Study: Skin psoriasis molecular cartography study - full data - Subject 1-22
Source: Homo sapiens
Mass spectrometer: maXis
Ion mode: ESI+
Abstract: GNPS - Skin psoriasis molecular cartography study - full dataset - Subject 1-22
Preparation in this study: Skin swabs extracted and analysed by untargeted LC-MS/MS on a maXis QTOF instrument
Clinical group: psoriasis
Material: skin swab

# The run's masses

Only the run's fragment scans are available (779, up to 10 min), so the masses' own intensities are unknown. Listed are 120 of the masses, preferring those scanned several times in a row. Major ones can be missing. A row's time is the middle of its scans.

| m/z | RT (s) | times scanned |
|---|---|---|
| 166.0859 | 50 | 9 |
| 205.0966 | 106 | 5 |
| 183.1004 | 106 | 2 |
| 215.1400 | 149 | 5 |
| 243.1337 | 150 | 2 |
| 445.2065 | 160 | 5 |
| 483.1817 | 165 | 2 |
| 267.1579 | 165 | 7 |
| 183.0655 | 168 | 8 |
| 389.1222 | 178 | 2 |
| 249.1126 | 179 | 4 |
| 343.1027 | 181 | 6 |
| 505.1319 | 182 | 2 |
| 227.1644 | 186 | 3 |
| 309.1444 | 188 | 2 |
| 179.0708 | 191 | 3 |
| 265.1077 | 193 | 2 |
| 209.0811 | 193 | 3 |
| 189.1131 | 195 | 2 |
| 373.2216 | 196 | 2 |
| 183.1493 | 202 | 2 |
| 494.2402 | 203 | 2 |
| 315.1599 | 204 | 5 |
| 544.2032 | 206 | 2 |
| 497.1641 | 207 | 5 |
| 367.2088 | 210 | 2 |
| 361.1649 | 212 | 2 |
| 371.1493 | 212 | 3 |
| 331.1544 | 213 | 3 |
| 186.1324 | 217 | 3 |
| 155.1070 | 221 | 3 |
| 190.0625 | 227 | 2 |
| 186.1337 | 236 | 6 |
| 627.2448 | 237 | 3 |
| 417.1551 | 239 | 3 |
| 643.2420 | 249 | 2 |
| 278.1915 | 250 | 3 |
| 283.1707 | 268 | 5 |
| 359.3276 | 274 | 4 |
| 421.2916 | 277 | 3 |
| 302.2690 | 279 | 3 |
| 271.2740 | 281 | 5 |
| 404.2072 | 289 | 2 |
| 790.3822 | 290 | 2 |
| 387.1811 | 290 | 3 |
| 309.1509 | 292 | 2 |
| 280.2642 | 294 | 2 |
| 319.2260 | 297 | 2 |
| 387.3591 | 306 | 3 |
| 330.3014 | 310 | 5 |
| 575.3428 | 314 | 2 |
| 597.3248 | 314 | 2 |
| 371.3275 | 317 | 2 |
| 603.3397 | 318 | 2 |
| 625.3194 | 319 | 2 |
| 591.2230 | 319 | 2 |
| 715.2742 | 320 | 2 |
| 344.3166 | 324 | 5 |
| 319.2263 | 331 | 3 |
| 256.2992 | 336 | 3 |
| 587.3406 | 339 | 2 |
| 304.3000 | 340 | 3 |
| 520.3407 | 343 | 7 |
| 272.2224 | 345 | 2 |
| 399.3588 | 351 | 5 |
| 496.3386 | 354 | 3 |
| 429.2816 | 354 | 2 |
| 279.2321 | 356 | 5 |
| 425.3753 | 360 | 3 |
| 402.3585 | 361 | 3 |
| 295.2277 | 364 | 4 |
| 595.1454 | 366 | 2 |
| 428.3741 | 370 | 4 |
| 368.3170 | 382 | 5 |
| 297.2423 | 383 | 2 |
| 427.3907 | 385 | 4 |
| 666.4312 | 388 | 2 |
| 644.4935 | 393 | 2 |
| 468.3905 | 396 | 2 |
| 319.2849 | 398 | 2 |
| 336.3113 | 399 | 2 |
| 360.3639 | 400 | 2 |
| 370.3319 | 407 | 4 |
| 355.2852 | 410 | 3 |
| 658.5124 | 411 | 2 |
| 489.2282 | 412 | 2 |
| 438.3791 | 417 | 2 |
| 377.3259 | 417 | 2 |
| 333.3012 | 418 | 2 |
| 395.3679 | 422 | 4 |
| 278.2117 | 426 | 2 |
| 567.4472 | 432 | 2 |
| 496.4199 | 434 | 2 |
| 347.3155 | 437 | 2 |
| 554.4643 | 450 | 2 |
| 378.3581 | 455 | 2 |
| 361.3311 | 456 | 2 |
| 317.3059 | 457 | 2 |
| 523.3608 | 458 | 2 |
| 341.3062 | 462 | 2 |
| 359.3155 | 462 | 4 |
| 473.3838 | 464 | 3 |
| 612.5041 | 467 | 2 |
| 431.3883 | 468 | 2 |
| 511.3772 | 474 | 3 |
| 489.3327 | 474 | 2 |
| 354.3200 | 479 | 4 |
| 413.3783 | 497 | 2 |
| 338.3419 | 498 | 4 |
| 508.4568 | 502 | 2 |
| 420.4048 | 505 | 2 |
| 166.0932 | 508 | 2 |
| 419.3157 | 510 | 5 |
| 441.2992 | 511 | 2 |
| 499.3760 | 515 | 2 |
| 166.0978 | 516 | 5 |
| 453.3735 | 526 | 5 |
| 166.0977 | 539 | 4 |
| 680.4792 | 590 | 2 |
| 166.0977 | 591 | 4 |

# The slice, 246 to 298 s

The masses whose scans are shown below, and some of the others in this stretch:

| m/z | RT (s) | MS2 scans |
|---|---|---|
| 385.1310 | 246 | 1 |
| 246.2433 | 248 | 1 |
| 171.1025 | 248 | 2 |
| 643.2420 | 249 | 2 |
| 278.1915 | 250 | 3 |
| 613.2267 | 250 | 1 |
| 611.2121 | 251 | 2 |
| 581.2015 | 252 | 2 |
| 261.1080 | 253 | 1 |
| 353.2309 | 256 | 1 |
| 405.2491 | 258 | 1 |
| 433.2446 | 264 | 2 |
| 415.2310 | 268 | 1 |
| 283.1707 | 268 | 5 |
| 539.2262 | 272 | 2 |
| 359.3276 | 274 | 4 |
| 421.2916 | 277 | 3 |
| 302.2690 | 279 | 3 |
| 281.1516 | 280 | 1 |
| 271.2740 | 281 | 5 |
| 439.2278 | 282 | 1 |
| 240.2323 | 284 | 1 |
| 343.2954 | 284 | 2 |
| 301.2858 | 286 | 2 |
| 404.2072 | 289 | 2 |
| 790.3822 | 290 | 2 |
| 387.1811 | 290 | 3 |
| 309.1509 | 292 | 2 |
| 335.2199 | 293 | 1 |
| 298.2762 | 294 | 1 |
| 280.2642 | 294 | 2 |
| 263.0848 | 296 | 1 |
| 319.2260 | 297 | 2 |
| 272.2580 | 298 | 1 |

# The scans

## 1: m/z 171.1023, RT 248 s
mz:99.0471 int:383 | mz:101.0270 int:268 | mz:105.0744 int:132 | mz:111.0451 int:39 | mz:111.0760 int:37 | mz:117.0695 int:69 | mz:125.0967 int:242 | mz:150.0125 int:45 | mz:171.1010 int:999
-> Composition C9H15O3+; not identified further. A better scan would help confirm this.

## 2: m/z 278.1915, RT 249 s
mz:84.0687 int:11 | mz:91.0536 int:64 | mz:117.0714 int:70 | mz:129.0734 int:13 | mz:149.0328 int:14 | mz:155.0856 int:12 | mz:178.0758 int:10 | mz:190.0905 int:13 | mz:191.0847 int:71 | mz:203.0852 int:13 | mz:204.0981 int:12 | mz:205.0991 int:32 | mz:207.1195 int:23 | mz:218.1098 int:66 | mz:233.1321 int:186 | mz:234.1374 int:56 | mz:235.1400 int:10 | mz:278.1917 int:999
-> Composition C20H24N+; not identified further. A better scan would help confirm this.
Fragment ions:
- 278.1917 = precursor
- 233.1321 = C18H17+
- 218.1098 = C17H14+•
- 191.0847 = C15H11+
- 155.0856 = C12H11+
- 91.0536 = C7H7+

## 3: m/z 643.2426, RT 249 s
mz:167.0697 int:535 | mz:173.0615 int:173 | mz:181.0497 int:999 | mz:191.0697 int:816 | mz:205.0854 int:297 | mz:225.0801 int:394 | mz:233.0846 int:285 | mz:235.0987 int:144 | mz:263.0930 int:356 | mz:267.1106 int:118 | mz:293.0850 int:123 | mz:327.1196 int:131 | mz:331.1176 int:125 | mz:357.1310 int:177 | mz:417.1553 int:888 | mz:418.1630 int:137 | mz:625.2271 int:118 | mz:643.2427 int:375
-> Best ion formula, uncertain: C33H39O13+.
Fragment ions:
- 643.2427 = precursor
- 625.2271 = C33H37O12+
- 418.1630 = C22H26O8+•
- 417.1553 = C22H25O8+
- 357.1310 = C20H21O6+
- 331.1176 = C18H19O6+
- 293.0850 = C11H17O9+
- 263.0930 = C14H15O5+
- 205.0854 = C12H13O3+
- 191.0697 = C11H11O3+
- 181.0497 = C9H9O4+
- 167.0697 = C9H11O3+

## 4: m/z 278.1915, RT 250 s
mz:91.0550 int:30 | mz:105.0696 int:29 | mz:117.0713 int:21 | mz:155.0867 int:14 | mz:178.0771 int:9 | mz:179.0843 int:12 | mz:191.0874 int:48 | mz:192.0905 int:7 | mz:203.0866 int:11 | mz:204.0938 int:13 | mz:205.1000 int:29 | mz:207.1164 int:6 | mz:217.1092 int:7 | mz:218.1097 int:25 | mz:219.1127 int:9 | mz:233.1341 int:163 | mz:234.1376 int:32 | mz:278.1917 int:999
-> Composition C20H24N+; not identified further. A better scan would help confirm this.

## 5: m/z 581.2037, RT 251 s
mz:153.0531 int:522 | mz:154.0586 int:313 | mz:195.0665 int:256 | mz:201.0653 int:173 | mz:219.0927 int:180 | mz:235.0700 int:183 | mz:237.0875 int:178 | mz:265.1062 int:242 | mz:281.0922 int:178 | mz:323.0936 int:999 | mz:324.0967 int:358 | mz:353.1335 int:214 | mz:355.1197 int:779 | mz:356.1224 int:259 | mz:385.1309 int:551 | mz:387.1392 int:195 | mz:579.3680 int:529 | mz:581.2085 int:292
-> Best ion formula, uncertain: C29H34NaO11+. A better scan would help confirm this.
Fragment ions:
- 387.1392 = C19H24NaO7+
- 353.1335 = C19H22NaO5+
- 281.0922 = C19H14NaO+
- 237.0875 = C14H14NaO2+
- 153.0531 = C6H10NaO3+

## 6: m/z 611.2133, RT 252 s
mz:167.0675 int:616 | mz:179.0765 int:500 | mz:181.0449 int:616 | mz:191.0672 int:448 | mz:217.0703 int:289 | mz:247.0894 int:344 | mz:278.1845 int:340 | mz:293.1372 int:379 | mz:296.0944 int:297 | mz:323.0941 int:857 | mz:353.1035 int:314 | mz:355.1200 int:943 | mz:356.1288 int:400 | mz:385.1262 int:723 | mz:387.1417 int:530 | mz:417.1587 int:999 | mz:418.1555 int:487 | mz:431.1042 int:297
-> Unassigned.

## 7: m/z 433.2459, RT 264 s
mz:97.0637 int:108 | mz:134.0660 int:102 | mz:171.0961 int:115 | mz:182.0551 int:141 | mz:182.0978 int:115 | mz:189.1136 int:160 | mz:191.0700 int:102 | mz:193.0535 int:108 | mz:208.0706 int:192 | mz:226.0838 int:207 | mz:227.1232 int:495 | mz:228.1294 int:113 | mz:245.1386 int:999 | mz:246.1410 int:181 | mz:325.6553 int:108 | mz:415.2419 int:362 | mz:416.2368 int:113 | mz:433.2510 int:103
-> Composition C21H37O9+; not identified further. A better scan would help confirm this. Some main peaks are unassigned, so the spectrum may be mixed.

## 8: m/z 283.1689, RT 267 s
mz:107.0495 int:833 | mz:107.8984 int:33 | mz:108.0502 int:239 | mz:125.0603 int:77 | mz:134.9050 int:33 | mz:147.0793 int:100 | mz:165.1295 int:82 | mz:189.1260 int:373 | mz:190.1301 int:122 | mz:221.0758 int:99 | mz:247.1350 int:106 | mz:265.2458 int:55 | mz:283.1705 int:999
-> Likely formula C19H22O2 ([M+H]+, ion C19H23O2+). A better scan would help confirm this.
Fragment ions:
- 283.1705 = precursor
- 189.1260 = C13H17O+
- 147.0793 = C10H11O+
- 125.0603 = C7H9O2+
- 107.0495 = C7H7O+

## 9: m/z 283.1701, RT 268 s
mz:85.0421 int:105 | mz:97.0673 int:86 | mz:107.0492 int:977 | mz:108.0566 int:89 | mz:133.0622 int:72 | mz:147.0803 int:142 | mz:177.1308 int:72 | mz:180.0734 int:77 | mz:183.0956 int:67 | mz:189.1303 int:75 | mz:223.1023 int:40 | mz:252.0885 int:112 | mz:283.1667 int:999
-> Likely formula C19H22O2 ([M+H]+, ion C19H23O2+). A better scan would help confirm this.
Fragment ions:
- 283.1667 = precursor
- 147.0803 = C10H11O+
- 107.0492 = C7H7O+

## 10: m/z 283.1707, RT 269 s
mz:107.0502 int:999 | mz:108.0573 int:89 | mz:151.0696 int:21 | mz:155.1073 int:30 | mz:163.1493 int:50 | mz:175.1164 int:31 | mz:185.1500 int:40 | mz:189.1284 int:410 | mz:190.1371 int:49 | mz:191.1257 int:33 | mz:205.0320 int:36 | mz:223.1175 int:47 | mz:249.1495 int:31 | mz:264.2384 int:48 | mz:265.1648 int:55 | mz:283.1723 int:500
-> Tentative formulas, best first: C19H23O2+, score 0.64. Top candidate: [M+H]+ of C19H22O2. Under C19H23O2+: assigned ions: 189.1284 C13H17O+, 107.0502 C7H7O+.

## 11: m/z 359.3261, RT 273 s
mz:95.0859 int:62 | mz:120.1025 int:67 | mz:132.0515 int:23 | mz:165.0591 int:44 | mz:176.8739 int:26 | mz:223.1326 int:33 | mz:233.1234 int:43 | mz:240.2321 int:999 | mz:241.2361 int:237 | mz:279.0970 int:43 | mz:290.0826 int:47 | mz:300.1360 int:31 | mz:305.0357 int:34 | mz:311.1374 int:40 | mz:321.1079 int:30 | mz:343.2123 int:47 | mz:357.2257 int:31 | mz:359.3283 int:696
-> Best ion formula, uncertain: C20H43N2O3+. A better scan would help confirm this.
Fragment ions:
- 359.3283 = precursor
- 240.2321 = C15H30NO+
- 120.1025 = C5H14NO2+
- 95.0859 = C7H11+

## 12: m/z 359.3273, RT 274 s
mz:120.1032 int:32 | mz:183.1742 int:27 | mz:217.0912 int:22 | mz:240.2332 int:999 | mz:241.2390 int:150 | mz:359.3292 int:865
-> [M]+ of C20H43N2O3; probably CCCCCCCCCCCC(=O)NCCC[N+](C)(C)CC(O)CO or a near isomer. A better scan would help confirm this.
Fragment ions:
- 359.3292 = precursor
- 240.2332 = C15H30NO+

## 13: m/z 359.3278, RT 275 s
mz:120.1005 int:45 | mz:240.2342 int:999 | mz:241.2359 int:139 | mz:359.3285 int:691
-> Best ion formula, uncertain: C20H43N2O3+. A better scan would help confirm this.

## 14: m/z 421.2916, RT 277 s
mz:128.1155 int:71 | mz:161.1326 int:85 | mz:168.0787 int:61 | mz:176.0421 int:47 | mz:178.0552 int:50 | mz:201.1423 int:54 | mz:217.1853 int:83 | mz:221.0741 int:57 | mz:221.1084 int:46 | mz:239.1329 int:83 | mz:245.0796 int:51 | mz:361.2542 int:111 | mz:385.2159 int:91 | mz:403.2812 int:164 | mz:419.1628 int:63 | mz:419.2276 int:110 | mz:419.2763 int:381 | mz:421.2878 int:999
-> Tentative formulas, best first: C20H41N2O7+, score 0.24. Losses from the precursor: H2O to 403.2812. Fragments with one fitting formula: 161.1326 C12H17+.

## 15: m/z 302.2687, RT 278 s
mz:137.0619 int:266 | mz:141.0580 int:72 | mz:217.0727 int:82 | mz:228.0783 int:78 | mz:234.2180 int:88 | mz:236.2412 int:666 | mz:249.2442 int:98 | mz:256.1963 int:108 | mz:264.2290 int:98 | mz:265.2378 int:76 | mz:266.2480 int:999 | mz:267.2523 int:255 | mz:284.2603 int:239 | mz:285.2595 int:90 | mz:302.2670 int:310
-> Best ion formula, uncertain: C17H36NO3+. A better scan would help confirm this.

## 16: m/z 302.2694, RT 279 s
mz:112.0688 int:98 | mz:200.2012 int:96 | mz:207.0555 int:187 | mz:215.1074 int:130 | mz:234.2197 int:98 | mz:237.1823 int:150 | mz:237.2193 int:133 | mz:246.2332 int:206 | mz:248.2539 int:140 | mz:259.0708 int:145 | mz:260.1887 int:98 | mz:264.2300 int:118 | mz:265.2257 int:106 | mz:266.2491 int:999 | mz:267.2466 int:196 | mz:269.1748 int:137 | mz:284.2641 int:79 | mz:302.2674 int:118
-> Best ion formula, uncertain: C17H36NO3+.

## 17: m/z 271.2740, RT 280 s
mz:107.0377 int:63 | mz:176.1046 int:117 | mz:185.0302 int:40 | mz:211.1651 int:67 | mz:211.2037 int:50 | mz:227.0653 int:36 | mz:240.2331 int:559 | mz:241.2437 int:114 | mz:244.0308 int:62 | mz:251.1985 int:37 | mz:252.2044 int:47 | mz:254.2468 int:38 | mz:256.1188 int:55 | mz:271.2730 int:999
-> Tentatively putrescine-C12:0, CCCCCCCCCCCC(=O)NCCCCN or a related isomer (C16H34N2O, [M+H]+). A better scan would help confirm this.
Fragment ions:
- 271.2730 = precursor
- 254.2468 = C16H32NO+
- 240.2331 = C15H30NO+

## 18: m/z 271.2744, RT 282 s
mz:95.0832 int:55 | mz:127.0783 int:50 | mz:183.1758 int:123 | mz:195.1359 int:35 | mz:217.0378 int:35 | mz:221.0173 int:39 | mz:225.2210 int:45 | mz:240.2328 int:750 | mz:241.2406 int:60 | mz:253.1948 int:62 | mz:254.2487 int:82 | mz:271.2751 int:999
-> Tentatively putrescine-C12:0, CCCCCCCCCCCC(=O)NCCCCN or a related isomer (C16H34N2O, [M+H]+). A better scan would help confirm this.
Fragment ions:
- 271.2751 = precursor
- 254.2487 = C16H32NO+
- 240.2328 = C15H30NO+
- 225.2210 = C15H29O+

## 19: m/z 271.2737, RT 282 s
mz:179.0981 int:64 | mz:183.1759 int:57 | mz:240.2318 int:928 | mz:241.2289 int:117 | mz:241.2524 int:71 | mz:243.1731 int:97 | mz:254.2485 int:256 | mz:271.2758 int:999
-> Likely formula C16H34N2O ([M+H]+, ion C16H35N2O+).
Fragment ions:
- 271.2758 = precursor
- 254.2485 = C16H32NO+
- 241.2289 = C14H29N2O+
- 240.2318 = C15H30NO+

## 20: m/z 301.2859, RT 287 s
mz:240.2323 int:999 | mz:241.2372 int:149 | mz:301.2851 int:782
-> Tentatively lauramidopropyl dimethylamine oxide, CCCCCCCCCCCC(=O)NCCC[N+](C)(C)[O-] or a related isomer (C17H36N2O2, [M+H]+).
Fragment ions:
- 301.2851 = precursor
- 240.2323 = C15H30NO+

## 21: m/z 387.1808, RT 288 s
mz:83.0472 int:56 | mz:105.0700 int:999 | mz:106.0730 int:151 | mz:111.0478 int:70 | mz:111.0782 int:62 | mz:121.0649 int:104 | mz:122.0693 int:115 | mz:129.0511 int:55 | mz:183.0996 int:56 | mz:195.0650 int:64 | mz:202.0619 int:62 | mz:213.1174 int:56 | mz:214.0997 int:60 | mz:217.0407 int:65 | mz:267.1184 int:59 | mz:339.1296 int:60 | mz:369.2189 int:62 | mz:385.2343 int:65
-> Best ion formula, uncertain: C22H27O6+.
Fragment ions:
- 267.1184 = C21H15+
- 195.0650 = C10H11O4+
- 121.0649 = C8H9O+
- 105.0700 = C8H9+
Chance of each structure for C22H26O6 [M+H]+:
- 43% Cc1ccc(C2OC3COC(c4ccc(C)cc4)OC3C(C(O)CO)O2)cc1
- 57% other

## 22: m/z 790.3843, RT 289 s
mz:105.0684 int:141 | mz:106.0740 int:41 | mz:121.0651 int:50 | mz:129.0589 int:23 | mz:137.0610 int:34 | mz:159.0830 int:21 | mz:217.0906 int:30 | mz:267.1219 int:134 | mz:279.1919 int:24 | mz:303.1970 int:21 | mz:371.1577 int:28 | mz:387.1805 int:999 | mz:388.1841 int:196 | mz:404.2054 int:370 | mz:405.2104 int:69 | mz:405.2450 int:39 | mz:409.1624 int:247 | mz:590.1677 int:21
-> Best ion formula, uncertain: C44H56NO12+. Another ion of the same compound would help confirm this.
Fragment ions:
- 409.1624 = C24H25O6+
- 404.2054 = C22H30NO6+
- 387.1805 = C22H27O6+
- 267.1219 = C14H19O5+
- 121.0651 = C8H9O+

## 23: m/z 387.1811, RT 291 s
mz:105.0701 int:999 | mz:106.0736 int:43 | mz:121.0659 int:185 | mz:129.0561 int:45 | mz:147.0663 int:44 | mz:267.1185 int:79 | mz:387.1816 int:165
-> Likely formula C22H26O6 ([M+H]+, ion C22H27O6+).
Fragment ions:
- 387.1816 = precursor
- 267.1185 = C21H15+
- 147.0663 = C6H11O4+
- 121.0659 = C8H9O+
- 105.0701 = C8H9+
Chance of each structure for C22H26O6 [M+H]+:
- 51% Cc1ccc(C2OC3COC(c4ccc(C)cc4)OC3C(C(O)CO)O2)cc1
- 5% Cc1ccc(C2OCC(C3OC(c4ccc(C)cc4)OC3C(O)CO)O2)cc1
- 4% Cc1ccc(C2OCC(C(O)C(O)C3COC(c4ccc(C)cc4)O3)O2)cc1
- 40% other

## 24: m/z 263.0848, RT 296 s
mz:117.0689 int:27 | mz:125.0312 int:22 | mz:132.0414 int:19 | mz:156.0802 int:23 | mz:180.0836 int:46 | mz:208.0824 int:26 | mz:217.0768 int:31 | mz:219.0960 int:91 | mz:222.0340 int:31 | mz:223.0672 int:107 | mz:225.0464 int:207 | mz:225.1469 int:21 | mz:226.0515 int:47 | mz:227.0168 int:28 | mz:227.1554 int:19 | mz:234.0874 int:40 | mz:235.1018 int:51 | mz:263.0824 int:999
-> Tentative formulas, best first: C13H15N2O2S+, score 0.60. Top candidate: [M+H]+ of C13H14N2O2S. Under C13H15N2O2S+: peaks explained: 219.0960 C12H15N2S+, 180.0836 C10H14NS+, 156.0802 C11H10N+, 117.0689 C9H9+. Losses from the precursor: CO2 to 219.0960.

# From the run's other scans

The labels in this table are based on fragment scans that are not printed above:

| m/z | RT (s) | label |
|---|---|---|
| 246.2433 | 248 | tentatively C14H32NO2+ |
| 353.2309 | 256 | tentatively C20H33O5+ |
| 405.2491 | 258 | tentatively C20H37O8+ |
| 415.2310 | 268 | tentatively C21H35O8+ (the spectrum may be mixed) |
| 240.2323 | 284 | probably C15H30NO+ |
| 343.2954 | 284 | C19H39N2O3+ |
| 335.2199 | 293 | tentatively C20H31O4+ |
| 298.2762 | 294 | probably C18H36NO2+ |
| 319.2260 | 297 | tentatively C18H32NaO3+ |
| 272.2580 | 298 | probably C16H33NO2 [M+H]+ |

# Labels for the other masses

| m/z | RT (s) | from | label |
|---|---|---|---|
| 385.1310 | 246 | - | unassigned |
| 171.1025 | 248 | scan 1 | probably C9H15O3+ |
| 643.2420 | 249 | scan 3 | tentatively C33H39O13+ |
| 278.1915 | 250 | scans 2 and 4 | probably C20H24N+ |
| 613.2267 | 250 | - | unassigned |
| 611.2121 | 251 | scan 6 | unassigned |
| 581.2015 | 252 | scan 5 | tentatively C29H34NaO11+ |
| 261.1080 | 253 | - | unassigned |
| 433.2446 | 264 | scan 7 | probably C21H37O9+ (the spectrum may be mixed) |
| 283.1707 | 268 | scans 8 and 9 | probably C19H22O2 [M+H]+ |
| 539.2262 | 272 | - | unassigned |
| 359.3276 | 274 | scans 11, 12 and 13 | likely CCCCCCCCCCCC(=O)NCCC[N+](C)(C)CC(O)CO or an isomer, C20H43N2O3 [M]+, usually a lab contaminant |
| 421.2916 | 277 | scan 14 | unassigned |
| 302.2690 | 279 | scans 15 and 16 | tentatively C17H36NO3+ |
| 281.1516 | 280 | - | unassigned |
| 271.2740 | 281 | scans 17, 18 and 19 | tentatively putrescine-C12:0 or an isomer, C16H34N2O [M+H]+ |
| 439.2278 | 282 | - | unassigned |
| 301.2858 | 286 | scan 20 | tentatively lauramidopropyl dimethylamine oxide or an isomer, C17H36N2O2 [M+H]+, usually a lab contaminant |
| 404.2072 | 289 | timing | probably [M+NH4]+ of the molecule that gives 387.1811 (C22H26O6) |
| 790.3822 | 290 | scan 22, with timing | probably [2M+NH4]+ of the molecule that gives 387.1811 (C22H26O6) |
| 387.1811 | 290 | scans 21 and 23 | probably C22H26O6 [M+H]+ |
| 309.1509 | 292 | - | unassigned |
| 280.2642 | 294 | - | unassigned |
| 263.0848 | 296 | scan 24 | unassigned |

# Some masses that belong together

- At 290 s, 3 masses probably come from one molecule, C22H26O6: 387.1811 [M+H]+, 404.2072 [M+NH4]+ and 790.3822 [2M+NH4]+.